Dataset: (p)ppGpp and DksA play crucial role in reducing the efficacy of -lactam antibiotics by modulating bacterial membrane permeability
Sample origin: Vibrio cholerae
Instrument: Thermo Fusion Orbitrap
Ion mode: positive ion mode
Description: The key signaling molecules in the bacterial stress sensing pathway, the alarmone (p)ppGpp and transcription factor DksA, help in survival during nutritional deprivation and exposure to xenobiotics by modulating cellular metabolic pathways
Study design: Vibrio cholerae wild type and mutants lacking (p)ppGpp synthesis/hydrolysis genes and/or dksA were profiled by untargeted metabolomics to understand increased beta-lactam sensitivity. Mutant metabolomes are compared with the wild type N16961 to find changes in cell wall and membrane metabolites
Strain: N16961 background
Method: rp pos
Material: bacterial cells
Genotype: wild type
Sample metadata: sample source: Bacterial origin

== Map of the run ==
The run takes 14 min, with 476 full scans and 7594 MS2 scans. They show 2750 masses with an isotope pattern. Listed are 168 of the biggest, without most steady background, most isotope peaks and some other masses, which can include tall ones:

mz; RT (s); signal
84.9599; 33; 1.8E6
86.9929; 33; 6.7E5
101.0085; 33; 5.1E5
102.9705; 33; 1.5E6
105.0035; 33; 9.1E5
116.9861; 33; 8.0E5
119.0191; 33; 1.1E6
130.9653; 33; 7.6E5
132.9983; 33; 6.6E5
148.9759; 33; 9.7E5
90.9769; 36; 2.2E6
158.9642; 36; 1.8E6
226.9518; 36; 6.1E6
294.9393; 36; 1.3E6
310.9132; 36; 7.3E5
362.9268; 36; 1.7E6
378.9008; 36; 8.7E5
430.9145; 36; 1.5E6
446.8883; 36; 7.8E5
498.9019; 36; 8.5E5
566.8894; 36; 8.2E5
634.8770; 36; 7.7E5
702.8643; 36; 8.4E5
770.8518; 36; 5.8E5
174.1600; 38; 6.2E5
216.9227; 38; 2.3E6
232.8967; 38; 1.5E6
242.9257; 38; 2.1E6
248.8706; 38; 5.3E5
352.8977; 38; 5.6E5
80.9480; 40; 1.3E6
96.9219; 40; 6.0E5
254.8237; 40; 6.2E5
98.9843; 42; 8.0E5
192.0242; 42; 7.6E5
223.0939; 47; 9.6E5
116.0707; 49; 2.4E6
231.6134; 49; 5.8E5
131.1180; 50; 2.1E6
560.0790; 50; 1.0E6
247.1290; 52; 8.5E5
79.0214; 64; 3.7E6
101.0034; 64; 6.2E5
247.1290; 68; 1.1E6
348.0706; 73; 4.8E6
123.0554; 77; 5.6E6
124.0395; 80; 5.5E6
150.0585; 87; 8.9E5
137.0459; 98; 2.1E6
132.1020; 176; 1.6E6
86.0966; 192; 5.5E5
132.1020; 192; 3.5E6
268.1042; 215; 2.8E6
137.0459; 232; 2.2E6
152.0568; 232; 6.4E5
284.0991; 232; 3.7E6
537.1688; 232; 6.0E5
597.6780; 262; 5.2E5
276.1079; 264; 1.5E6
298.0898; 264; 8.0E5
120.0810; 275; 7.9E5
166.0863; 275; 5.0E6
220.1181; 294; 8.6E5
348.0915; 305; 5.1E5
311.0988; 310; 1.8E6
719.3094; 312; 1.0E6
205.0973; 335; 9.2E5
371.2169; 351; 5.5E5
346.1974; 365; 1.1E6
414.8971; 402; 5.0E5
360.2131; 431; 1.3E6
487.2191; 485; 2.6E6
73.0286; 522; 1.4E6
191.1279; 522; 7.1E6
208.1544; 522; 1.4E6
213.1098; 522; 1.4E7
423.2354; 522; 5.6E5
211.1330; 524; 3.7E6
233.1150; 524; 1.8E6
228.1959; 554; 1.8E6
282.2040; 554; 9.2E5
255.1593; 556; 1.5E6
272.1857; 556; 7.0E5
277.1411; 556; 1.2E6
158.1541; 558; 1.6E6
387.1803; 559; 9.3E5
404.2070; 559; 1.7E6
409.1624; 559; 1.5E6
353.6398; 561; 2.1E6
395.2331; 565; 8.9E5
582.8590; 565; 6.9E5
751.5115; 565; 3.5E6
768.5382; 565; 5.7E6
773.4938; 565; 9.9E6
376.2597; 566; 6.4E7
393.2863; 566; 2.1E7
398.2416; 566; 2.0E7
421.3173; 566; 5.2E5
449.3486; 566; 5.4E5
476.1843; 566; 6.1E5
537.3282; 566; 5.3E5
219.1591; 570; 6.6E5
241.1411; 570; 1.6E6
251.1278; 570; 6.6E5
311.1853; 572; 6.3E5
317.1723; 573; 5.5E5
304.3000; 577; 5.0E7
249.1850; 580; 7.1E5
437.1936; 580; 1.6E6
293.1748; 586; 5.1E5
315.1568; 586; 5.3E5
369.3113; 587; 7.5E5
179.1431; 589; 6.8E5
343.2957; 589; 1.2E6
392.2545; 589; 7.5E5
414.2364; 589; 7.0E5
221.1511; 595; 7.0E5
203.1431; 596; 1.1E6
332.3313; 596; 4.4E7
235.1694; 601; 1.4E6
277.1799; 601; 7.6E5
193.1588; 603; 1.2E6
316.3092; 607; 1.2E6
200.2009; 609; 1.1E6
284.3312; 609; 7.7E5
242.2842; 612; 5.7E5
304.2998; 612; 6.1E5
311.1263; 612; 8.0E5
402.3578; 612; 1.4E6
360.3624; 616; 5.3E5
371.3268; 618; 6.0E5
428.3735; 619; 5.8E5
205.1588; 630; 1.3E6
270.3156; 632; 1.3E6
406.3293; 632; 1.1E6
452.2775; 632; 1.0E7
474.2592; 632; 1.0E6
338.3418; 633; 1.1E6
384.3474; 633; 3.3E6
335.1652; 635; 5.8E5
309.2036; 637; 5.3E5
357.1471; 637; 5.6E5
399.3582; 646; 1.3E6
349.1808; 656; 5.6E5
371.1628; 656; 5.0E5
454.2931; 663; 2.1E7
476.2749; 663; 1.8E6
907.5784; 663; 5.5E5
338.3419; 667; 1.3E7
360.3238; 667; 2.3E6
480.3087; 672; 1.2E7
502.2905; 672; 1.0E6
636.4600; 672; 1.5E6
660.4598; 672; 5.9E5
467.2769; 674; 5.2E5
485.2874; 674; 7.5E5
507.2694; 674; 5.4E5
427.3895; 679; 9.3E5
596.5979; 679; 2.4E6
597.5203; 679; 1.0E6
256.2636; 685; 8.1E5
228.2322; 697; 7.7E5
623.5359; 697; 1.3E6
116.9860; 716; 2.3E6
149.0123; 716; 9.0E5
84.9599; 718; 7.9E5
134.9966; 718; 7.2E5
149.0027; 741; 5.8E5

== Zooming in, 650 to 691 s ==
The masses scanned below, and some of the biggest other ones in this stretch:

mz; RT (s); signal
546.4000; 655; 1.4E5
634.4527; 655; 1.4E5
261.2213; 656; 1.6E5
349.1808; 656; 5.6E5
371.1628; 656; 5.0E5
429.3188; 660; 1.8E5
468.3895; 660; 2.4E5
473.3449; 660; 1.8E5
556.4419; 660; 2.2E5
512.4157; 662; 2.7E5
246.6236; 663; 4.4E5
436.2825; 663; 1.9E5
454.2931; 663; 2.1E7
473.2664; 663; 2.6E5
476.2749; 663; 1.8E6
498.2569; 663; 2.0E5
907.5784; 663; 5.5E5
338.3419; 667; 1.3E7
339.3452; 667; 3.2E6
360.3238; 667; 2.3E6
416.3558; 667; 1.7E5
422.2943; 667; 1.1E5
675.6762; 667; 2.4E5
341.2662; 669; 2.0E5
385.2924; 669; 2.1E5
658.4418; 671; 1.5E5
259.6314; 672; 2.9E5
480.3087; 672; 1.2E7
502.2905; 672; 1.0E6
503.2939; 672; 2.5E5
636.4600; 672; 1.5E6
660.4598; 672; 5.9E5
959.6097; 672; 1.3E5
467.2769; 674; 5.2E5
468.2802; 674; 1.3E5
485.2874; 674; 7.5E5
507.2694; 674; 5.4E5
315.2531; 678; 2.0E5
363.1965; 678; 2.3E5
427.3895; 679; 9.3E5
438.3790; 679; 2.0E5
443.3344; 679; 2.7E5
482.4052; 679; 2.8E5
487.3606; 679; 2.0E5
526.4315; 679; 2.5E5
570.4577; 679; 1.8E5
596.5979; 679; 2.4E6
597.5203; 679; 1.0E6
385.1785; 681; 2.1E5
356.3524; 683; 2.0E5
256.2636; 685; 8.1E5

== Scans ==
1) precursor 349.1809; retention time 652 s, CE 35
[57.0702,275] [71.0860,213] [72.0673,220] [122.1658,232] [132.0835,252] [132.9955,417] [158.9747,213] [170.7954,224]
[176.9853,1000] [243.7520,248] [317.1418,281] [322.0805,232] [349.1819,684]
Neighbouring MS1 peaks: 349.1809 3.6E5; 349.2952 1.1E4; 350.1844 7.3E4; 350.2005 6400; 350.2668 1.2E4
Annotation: Fragments with one fitting formula: 71.0860 C5H11+, 57.0702 C4H9+.

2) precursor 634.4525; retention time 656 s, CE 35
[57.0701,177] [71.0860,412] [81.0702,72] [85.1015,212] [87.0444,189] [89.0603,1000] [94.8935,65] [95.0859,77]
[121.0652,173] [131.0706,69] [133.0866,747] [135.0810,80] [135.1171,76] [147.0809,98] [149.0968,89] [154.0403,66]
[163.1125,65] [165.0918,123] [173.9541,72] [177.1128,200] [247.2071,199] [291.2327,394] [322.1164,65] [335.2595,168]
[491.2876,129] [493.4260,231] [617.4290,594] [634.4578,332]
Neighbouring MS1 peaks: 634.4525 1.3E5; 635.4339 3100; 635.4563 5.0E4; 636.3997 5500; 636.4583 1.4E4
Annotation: Peaks explained: 133.0866 C6H13O3+, 89.0603 C4H9O2+. Tentative: Nonoxynol-9 (C33H60O10, [M+NH4]+), CCCCCCCCCc1ccc(OCCOCCOCCOCCOCCOCCOCCOCCOCCO)cc1, or a close isomer.

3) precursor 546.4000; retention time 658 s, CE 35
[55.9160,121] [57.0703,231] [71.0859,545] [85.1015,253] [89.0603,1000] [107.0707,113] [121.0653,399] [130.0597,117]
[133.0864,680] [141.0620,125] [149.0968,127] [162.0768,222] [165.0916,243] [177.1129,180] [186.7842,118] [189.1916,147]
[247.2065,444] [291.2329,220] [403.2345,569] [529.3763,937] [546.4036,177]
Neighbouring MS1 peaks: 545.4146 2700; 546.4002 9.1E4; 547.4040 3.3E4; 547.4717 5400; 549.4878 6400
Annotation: Assigned ions: 529.3763 C29H53O8+, 403.2345 C20H35O8+. Composition C29H56NO8+; not identified further. Class: Phenol ethers.

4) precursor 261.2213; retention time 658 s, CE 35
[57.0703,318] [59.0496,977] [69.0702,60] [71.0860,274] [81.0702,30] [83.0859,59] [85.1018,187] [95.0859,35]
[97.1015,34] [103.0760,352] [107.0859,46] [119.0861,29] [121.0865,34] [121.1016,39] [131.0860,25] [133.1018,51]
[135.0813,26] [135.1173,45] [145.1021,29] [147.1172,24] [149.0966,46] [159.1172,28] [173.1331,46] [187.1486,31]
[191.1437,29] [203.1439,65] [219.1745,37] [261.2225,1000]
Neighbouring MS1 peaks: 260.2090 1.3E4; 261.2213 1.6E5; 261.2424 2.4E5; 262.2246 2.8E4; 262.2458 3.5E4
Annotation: Composition C18H29O+; not identified further.

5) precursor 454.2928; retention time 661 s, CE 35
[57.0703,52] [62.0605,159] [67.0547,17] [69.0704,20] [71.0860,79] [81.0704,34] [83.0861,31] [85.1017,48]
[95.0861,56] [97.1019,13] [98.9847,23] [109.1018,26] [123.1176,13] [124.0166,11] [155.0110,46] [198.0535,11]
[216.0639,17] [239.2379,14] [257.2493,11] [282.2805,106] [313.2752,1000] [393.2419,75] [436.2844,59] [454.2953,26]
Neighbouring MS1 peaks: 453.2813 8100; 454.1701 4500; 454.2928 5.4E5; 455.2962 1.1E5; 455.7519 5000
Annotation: Assigned product ions: 313.2752 C19H37O3+, 62.0605 C2H8NO+. lysophosphatidylethanolamine; LPE 16:0; C21H44NO7P; [M+H]+. Branching and the place of the chain on the backbone are not determined.

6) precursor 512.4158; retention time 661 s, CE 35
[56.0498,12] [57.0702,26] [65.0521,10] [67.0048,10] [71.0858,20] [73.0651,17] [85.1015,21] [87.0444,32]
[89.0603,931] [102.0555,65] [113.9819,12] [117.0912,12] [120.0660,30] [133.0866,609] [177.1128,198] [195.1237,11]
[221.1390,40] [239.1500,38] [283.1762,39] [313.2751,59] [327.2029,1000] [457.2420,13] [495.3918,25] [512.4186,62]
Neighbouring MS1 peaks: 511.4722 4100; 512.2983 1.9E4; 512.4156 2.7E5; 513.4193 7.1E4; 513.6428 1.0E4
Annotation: Assigned product ions: 327.2029 C14H31O8+, 89.0603 C4H9O2+. Composition C26H58NO8+; not identified further.

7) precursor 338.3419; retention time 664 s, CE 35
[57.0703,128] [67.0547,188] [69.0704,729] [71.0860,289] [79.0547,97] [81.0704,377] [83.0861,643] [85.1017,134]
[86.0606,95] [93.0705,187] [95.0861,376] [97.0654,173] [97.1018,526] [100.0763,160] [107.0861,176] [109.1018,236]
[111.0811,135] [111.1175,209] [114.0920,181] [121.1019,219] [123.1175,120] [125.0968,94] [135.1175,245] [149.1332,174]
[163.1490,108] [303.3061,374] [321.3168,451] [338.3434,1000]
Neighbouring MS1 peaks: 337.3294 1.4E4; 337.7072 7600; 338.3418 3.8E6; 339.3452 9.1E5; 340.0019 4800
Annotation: Fragment formulas: 321.3168 C22H41O+, 97.1018 C7H13+, 95.0861 C7H11+, 83.0861 C6H11+, 81.0704 C6H9+, 69.0704 C5H9+. Composition C22H44NO+; not identified further. Class: Fatty Acyls.

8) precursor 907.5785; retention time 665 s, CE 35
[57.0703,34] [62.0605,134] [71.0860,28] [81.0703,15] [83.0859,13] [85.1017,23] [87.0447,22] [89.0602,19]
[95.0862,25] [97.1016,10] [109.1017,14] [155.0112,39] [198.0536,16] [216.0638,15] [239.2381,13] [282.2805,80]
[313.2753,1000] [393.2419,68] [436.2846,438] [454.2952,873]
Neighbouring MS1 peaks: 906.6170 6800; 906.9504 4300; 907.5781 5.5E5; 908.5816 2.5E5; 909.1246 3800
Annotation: Elutes with scan 5, and the two masses fit one molecule, C21H44NO7P, as [M+H]+ there and [2M+H]+ here. That would make the ion C42H89N2O14P2+.

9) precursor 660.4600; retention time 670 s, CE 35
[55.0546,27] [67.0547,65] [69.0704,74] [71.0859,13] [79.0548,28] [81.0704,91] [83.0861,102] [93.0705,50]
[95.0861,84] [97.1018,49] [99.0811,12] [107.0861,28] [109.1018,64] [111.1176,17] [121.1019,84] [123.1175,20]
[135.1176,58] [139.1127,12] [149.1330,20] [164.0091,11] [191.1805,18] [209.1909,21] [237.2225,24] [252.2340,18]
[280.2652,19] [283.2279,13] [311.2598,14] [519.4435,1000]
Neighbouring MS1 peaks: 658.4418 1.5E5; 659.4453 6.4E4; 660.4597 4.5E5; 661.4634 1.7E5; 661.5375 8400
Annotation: Peaks explained: 519.4435 C33H59O4+, 83.0861 C6H11+, 81.0704 C6H9+. [M+H]+ of PE 30:2, C35H66NO8P (rule-based lipid annotation). Sum composition; the individual chains are not resolved.

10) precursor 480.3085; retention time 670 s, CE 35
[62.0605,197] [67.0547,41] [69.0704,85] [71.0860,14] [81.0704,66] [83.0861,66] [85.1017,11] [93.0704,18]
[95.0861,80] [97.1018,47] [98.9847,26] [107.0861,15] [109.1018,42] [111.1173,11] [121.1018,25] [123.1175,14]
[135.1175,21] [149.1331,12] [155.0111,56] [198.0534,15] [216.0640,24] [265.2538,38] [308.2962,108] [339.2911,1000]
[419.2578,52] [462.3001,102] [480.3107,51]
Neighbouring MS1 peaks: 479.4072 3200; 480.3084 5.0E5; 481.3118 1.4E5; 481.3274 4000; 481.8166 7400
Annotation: Assigned ions: 462.3001 C23H45NO6P+, 339.2911 C21H39O3+, 308.2962 C20H38NO+, 95.0861 C7H11+, 69.0704 C5H9+, 62.0605 C2H8NO+. [M+H]+ of LPE 18:1, C23H46NO7P (rule-based lipid annotation). Double-bond position and branching are not determined.

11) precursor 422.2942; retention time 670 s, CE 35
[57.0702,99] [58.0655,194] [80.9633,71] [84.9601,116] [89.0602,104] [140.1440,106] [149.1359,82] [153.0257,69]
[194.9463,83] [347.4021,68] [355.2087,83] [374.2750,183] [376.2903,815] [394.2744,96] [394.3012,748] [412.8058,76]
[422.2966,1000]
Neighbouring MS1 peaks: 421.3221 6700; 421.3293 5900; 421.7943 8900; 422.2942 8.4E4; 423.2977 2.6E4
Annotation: Mass differences fit CO to 394.3012, CH2O2 to 376.2903. Ranked ion formulas (unconfirmed): C21H44NO5S+, score 0.57. If right, neutral C21H43NO5S, [M+H]+. Assuming C21H44NO5S+: fragment formulas: 394.3012 C20H44NO4S+, 376.2903 C20H42NO3S+, 374.2750 C20H40NO3S+, 140.1440 C9H18N+, 58.0655 C3H8N+, 57.0702 C4H9+.

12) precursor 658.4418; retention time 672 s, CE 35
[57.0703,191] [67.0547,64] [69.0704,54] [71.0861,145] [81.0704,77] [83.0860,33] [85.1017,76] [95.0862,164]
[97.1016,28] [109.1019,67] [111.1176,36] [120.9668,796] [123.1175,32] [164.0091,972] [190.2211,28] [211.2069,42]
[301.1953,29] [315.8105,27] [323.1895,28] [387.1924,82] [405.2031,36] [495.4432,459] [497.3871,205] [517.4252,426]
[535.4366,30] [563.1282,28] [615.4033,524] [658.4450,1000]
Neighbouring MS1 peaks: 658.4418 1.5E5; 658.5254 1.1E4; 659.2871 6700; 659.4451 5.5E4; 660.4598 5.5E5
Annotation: Assigned product ions: 615.4033 C31H61NaO8P+, 517.4252 C31H58NaO4+, 495.4432 C31H59O4+, 164.0091 C2H8NNaO4P+, 95.0862 C7H11+, 57.0703 C4H9+. Ion C33H66NNaO8P+, likely [M+Na]+ of C33H66NO8P; structure open.

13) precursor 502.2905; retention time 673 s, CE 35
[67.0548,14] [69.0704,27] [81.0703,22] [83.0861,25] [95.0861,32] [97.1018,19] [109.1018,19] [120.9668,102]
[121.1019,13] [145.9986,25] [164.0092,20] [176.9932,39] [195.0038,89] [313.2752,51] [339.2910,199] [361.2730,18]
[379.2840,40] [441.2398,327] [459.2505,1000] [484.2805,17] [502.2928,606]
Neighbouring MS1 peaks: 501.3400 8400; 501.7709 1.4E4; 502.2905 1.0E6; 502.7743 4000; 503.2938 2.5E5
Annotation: Elutes with scan 10, and together they fit one molecule, C23H46NO7P, as [M+H]+ there and [M+Na]+ here. Fragment formulas: 459.2505 C21H41NaO7P+, 441.2398 C21H39NaO6P+, 379.2840 C21H40NaO4+, 339.2910 C21H39O3+, 195.0038 C3H9NaO6P+, 176.9932 C3H7NaO5P+. C23H46NO7P, seen as [M+Na]+: LPE 18:1. Double-bond position and branching are not determined.

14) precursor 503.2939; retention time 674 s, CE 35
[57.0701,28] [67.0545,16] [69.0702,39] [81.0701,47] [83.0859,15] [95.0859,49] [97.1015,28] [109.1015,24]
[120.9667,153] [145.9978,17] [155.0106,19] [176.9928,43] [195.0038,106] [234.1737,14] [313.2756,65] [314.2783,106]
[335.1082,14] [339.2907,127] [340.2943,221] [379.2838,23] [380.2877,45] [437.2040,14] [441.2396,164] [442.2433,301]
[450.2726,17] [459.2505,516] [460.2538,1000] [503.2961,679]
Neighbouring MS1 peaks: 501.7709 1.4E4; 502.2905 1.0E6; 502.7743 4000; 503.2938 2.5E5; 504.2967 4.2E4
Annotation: Composition C23H46NNaO7P+; not identified further. What was isolated is the M+1 isotope of that ion.

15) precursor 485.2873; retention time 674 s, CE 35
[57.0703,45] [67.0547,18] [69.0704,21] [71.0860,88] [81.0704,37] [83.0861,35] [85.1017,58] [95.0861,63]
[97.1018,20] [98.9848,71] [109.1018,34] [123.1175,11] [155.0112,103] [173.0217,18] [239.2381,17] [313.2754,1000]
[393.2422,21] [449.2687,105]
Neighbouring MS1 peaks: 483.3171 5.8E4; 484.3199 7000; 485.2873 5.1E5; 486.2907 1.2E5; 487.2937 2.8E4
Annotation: Losses: H4O2 (two waters) to 449.2687. C22H45O9P, [M+H]+: LPG 16:0 or an isomer (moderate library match).

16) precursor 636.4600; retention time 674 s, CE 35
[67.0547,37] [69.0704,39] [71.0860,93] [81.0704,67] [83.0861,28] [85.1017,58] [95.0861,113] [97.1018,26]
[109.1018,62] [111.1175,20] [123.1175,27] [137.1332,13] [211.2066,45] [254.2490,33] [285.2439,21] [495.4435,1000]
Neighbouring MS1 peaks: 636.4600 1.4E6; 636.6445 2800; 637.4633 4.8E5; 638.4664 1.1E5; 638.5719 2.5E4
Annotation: Elutes with scan 12, and the two masses fit one molecule, C33H66NO8P, as [M+Na]+ there and [M+H]+ here. Assigned product ions: 495.4435 C31H59O4+, 95.0861 C7H11+, 71.0860 C5H11+. Level 3: PE 28:0 | C33H66NO8P | [M+H]+. Only the total of carbons and double bonds is known.

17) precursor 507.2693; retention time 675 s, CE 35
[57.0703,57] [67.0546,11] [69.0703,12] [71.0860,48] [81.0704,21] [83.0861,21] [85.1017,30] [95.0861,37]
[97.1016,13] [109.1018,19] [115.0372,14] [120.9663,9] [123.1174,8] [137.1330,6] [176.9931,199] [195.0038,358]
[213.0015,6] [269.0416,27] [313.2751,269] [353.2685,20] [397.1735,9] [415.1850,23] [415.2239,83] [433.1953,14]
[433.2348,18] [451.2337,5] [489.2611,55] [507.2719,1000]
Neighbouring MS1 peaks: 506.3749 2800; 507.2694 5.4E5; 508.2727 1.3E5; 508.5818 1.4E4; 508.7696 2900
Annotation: Elutes with scan 15, and together they fit one molecule, C22H45O9P, as [M+H]+ there and [M+Na]+ here. Assigned product ions: 313.2751 C19H37O3+, 195.0038 C3H9NaO6P+, 176.9931 C3H7NaO5P+. Lipid LPG 16:0 (C22H45O9P, [M+Na]+); chains and positions are not fixed.

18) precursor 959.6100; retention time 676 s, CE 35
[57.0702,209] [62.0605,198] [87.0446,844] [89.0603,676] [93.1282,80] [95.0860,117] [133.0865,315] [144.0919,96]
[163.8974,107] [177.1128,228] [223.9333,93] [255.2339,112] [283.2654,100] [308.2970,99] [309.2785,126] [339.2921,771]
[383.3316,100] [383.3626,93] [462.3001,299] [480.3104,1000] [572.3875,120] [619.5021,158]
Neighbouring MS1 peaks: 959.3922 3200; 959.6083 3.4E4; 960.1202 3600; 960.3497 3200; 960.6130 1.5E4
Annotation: Elutes with scan 10, and together they fit one molecule, C23H46NO7P, as [M+H]+ there and [2M+H]+ here. Likely the lipid LPE 18:1 (C23H46NO7P, [2M+H]+). This ion alone may not settle the call.

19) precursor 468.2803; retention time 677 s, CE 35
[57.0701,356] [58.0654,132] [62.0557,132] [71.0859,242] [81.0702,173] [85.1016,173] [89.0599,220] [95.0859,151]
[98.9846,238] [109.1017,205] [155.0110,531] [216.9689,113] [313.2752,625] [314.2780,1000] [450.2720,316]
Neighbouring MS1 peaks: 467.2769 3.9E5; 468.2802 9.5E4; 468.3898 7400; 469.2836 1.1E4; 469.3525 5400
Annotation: Mass differences fit H2O to 450.2720. Fragments with one fitting formula: 109.1017 C8H13+, 89.0599 C4H9O2+, 81.0702 C6H9+, 71.0859 C5H11+, 57.0701 C4H9+. Often a marker: 89.0599 (polyethylene glycol unit); isomers are possible.

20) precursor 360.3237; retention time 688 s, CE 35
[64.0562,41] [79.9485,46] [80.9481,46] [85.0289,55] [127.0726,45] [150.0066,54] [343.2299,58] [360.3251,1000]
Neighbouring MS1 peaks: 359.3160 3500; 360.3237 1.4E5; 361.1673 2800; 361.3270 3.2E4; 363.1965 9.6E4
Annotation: This mass peaks at the same time as that of scan 7, and together they fit one molecule, C22H43NO, as [M+H]+ there and [M+Na]+ here. So this ion is probably C22H43NNaO+.

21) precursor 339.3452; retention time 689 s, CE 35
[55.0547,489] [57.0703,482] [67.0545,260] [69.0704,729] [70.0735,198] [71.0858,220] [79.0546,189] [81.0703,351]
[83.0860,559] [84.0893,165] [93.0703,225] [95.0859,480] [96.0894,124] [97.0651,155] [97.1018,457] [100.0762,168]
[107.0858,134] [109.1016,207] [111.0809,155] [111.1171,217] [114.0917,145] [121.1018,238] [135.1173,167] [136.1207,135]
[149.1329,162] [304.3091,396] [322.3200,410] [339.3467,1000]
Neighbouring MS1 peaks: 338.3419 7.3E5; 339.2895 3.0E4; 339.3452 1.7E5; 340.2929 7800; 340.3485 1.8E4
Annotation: Mass differences fit NH3 to 322.3200, H2O + NH3 to 304.3091. A weak lead: FA 22:1 amide, C22H43NO, [M+H]+. What was isolated is the M+1 isotope of that ion.

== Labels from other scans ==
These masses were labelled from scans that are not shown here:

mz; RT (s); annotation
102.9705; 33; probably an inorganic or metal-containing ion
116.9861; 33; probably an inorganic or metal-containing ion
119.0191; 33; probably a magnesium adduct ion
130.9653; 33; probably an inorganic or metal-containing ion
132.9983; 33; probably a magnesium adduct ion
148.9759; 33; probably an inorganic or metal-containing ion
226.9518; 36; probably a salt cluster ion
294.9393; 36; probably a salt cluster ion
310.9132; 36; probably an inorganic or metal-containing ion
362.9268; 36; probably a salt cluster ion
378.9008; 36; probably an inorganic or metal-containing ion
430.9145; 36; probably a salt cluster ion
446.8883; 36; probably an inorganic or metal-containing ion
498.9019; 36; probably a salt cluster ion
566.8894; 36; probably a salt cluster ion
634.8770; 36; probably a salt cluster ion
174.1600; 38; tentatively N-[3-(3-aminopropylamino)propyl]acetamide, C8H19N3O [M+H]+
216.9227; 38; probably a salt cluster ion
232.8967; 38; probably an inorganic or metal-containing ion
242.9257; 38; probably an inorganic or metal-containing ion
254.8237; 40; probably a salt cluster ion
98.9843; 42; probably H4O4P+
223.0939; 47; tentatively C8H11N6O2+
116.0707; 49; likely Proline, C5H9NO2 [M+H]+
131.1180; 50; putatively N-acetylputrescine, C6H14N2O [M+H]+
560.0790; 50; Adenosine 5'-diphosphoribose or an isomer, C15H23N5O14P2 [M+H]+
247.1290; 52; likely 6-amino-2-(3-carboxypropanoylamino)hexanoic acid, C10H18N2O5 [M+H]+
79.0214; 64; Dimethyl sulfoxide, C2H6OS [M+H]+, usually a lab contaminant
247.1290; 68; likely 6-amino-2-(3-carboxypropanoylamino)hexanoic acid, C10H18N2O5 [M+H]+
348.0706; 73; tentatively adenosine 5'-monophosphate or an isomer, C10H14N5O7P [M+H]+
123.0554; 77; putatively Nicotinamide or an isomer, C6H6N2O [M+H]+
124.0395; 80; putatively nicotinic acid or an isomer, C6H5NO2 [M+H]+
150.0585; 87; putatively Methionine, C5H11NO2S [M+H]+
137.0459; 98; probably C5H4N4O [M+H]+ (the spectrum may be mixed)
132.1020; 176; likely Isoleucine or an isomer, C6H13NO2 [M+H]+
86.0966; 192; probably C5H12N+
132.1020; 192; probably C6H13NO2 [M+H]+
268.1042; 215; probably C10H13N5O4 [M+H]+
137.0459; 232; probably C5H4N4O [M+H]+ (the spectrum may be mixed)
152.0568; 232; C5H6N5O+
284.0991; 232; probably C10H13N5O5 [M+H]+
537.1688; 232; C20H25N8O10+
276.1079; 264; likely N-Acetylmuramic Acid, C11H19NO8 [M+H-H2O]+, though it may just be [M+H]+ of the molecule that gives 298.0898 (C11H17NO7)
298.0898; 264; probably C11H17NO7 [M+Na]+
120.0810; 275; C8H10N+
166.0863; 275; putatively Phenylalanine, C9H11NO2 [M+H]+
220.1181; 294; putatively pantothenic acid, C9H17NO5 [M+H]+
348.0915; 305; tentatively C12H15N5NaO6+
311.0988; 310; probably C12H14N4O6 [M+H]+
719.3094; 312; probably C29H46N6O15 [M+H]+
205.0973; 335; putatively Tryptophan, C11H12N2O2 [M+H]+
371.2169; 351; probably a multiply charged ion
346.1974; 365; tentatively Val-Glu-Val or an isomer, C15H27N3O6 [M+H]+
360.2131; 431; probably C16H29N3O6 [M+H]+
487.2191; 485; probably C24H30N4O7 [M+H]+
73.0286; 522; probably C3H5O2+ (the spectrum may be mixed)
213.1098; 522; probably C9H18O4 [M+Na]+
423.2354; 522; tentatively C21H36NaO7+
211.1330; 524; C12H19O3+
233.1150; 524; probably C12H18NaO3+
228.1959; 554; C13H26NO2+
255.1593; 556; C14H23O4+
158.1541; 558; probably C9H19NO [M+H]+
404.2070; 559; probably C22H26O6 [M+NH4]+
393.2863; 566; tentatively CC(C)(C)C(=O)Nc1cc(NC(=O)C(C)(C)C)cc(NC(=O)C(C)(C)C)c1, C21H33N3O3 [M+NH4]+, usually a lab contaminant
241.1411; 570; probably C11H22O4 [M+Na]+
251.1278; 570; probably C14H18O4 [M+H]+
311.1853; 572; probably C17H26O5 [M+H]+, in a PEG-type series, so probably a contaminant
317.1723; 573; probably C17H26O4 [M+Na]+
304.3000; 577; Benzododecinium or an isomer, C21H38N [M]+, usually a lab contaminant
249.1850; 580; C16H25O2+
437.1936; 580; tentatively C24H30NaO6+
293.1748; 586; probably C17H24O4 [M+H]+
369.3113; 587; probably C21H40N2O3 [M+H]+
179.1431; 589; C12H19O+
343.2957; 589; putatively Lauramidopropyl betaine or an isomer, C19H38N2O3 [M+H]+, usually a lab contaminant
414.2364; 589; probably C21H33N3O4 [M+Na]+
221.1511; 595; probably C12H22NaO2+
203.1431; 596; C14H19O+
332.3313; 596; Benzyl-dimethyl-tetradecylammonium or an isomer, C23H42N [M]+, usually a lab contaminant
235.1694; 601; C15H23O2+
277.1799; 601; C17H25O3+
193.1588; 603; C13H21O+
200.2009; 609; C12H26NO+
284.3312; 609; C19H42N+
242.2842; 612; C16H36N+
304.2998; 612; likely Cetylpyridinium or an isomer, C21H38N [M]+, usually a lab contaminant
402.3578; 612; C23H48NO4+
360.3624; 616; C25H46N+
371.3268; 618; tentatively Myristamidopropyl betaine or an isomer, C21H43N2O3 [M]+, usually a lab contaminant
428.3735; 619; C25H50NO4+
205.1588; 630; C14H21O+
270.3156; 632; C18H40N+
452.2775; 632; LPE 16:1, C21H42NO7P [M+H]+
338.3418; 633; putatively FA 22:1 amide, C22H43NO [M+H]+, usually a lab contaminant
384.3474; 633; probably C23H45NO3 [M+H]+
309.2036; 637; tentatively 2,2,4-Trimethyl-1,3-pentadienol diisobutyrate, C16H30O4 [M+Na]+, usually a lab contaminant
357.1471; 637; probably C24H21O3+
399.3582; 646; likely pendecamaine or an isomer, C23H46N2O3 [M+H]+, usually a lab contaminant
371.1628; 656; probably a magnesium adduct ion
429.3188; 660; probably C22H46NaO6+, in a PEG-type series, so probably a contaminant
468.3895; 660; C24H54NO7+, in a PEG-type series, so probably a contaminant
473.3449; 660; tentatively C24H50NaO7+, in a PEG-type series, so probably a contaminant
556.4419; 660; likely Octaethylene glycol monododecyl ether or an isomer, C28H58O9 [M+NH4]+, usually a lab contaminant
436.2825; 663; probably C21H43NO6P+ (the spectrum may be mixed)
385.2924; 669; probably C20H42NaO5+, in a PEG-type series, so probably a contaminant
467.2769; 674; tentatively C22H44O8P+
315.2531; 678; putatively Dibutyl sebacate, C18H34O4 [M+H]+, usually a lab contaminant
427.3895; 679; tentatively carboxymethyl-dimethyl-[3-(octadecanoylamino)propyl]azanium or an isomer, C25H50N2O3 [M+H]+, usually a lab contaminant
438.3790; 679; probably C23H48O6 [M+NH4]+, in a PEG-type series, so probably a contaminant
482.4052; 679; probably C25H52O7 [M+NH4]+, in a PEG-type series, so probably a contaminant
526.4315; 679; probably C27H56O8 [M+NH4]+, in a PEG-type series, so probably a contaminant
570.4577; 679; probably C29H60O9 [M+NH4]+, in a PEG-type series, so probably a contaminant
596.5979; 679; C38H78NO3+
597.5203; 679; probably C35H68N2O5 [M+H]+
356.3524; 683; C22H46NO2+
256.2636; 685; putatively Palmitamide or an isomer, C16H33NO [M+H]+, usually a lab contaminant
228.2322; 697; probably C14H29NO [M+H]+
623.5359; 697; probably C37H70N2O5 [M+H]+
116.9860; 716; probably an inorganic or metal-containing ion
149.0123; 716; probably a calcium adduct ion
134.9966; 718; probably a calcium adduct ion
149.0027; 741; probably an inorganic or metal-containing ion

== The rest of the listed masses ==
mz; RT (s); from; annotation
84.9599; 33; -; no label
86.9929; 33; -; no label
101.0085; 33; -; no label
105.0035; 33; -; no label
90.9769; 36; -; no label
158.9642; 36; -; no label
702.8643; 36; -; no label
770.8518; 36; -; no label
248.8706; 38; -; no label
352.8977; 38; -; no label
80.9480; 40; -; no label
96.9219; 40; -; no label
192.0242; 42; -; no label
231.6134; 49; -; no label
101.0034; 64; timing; probably [M+Na]+ of the molecule that gives 79.0214 (Dimethyl sulfoxide), usually a lab contaminant
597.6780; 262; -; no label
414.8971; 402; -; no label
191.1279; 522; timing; probably [M+H]+ of the molecule that gives 213.1098 (C9H18O4)
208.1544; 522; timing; probably [M+NH4]+ of the molecule that gives 213.1098 (C9H18O4)
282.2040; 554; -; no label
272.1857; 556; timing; probably [M+NH4]+ of the molecule that gives 255.1593 (C14H22O4)
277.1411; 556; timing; probably [M+Na]+ of the molecule that gives 255.1593 (C14H22O4)
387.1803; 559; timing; probably [M+H]+ of the molecule that gives 404.2070 (C22H26O6)
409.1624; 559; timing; probably [M+Na]+ of the molecule that gives 404.2070 (C22H26O6)
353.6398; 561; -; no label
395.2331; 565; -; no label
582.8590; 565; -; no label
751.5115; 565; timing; probably [2M+H]+ of the molecule that gives 393.2863 (C21H33N3O3), usually a lab contaminant
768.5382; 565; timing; probably [2M+NH4]+ of the molecule that gives 393.2863 (C21H33N3O3), usually a lab contaminant
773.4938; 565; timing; probably [2M+Na]+ of the molecule that gives 393.2863 (C21H33N3O3), usually a lab contaminant
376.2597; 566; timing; probably [M+H]+ of the molecule that gives 393.2863 (C21H33N3O3), usually a lab contaminant
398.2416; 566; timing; probably [M+Na]+ of the molecule that gives 393.2863 (C21H33N3O3), usually a lab contaminant
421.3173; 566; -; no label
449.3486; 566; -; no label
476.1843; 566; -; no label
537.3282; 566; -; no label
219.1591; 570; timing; probably [M+H]+ of the molecule that gives 241.1411 (C11H22O4)
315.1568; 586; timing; probably [M+Na]+ of the molecule that gives 293.1748 (C17H24O4)
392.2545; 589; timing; probably [M+H]+ of the molecule that gives 414.2364 (C21H33N3O4)
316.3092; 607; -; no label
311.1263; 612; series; likely an ethoxylated polymer, in a series 44.026 Da apart in neutral mass
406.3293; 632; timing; probably [M+Na]+ of the molecule that gives 384.3474 (C23H45NO3)
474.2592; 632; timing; probably [M+Na]+ of the molecule that gives 452.2775 (LPE 16:1)
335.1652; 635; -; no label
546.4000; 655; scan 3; C29H56NO8+, in a PEG-type series, so probably a contaminant
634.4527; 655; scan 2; tentatively Nonoxynol-9 or an isomer, C33H60O10 [M+NH4]+, usually a lab contaminant
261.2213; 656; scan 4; C18H29O+
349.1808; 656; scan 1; no label
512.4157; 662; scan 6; C26H58NO8+, in a PEG-type series, so probably a contaminant
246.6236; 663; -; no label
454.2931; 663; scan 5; LPE 16:0, C21H44NO7P [M+H]+
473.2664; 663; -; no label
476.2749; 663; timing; probably [M+Na]+ of the molecule that gives 454.2931 (LPE 16:0)
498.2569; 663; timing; probably [M+2Na-H]+ of the molecule that gives 454.2931 (LPE 16:0)
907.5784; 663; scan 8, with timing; probably [2M+H]+ of the molecule that gives 454.2931 (LPE 16:0)
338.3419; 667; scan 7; C22H44NO+, which with 360.3238 and 675.6762 fits [M+H]+ of C22H43NO
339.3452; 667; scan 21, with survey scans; probably an isotope peak of 338.3419
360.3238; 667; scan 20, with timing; probably [M+Na]+ of the molecule that gives 338.3419 (C22H43NO)
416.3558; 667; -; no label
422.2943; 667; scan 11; no label
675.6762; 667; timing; probably [2M+H]+ of the molecule that gives 338.3419 (C22H43NO)
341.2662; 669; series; likely an ethoxylated polymer, in a series 44.026 Da apart in neutral mass
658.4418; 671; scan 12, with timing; probably [M+Na]+ of the molecule that gives 636.4600 (PE 28:0)
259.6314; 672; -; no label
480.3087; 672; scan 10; LPE 18:1, C23H46NO7P [M+H]+
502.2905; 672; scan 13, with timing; probably [M+Na]+ of the molecule that gives 480.3087 (LPE 18:1)
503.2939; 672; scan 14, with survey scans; probably an isotope peak of 502.2905
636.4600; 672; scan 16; PE 28:0, C33H66NO8P [M+H]+
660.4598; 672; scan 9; PE 30:2, C35H66NO8P [M+H]+
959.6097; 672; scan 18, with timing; probably [2M+H]+ of the molecule that gives 480.3087 (LPE 18:1)
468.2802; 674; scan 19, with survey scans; probably an isotope peak of 467.2769
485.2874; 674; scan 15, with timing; probably [M+H]+ of the molecule that gives 507.2694 (LPG 16:0)
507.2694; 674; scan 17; LPG 16:0, C22H45O9P [M+Na]+
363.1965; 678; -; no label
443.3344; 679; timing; probably [M+Na]+ of the molecule that gives 438.3790 (C23H48O6), in a PEG-type series, so probably a contaminant
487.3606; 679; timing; probably [M+Na]+ of the molecule that gives 482.4052 (C25H52O7), in a PEG-type series, so probably a contaminant
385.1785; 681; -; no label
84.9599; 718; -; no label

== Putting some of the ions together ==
- At 64 s, 2 masses probably come from one molecule, Dimethyl sulfoxide (C2H6OS), usually a lab contaminant: 79.0214 [M+H]+ and 101.0034 [M+Na]+.
- At 522 s, 3 masses probably come from one molecule, C9H18O4: 213.1098 [M+Na]+, 191.1279 [M+H]+ and 208.1544 [M+NH4]+.
- At 556 s, 3 masses probably come from one molecule, C14H22O4: 255.1593 [M+H]+, 277.1411 [M+Na]+ and 272.1857 [M+NH4]+.
- At 559 s, 3 masses probably come from one molecule, C22H26O6: 404.2070 [M+NH4]+, 387.1803 [M+H]+ and 409.1624 [M+Na]+.
- At 566 s, 6 masses probably come from one molecule, tentatively CC(C)(C)C(=O)Nc1cc(NC(=O)C(C)(C)C)cc(NC(=O)C(C)(C)C)c1 (C21H33N3O3), usually a lab contaminant: 393.2863 [M+NH4]+, 376.2597 [M+H]+, 398.2416 [M+Na]+, 751.5115 [2M+H]+, 773.4938 [2M+Na]+ and 768.5382 [2M+NH4]+.
- At 570 s, 2 masses probably come from one molecule, C11H22O4: 241.1411 [M+Na]+ and 219.1591 [M+H]+.
- At 586 s, 2 masses probably come from one molecule, C17H24O4: 293.1748 [M+H]+ and 315.1568 [M+Na]+.
- At 589 s, 2 masses probably come from one molecule, C21H33N3O4: 414.2364 [M+Na]+ and 392.2545 [M+H]+.
- At 632 s, 2 masses probably come from one molecule, LPE 16:1 (C21H42NO7P): 452.2775 [M+H]+ and 474.2592 [M+Na]+.
- At 633 s, 2 masses probably come from one molecule, C23H45NO3: 384.3474 [M+H]+ and 406.3293 [M+Na]+.
- At 663 s, 4 masses probably come from one molecule, LPE 16:0 (C21H44NO7P): 454.2931 [M+H]+, 476.2749 [M+Na]+, 498.2569 [M+2Na-H]+ and 907.5784 [2M+H]+.
- At 667 s, 3 masses probably come from one molecule, C22H43NO: 338.3419 [M+H]+, 360.3238 [M+Na]+ and 675.6762 [2M+H]+.
- At 672 s, 3 masses probably come from one molecule, LPE 18:1 (C23H46NO7P): 480.3087 [M+H]+, 502.2905 [M+Na]+ and 959.6097 [2M+H]+.
- At 672 s, 2 masses probably come from one molecule, PE 28:0 (C33H66NO8P): 636.4600 [M+H]+ and 658.4418 [M+Na]+.
- At 674 s, 2 masses probably come from one molecule, LPG 16:0 (C22H45O9P): 507.2694 [M+Na]+ and 485.2874 [M+H]+.
- At 679 s, 2 masses probably come from one molecule, C25H52O7, in a PEG-type series, so probably a contaminant: 482.4052 [M+NH4]+ and 487.3606 [M+Na]+.
- At 679 s, 2 masses probably come from one molecule, C23H48O6, in a PEG-type series, so probably a contaminant: 438.3790 [M+NH4]+ and 443.3344 [M+Na]+.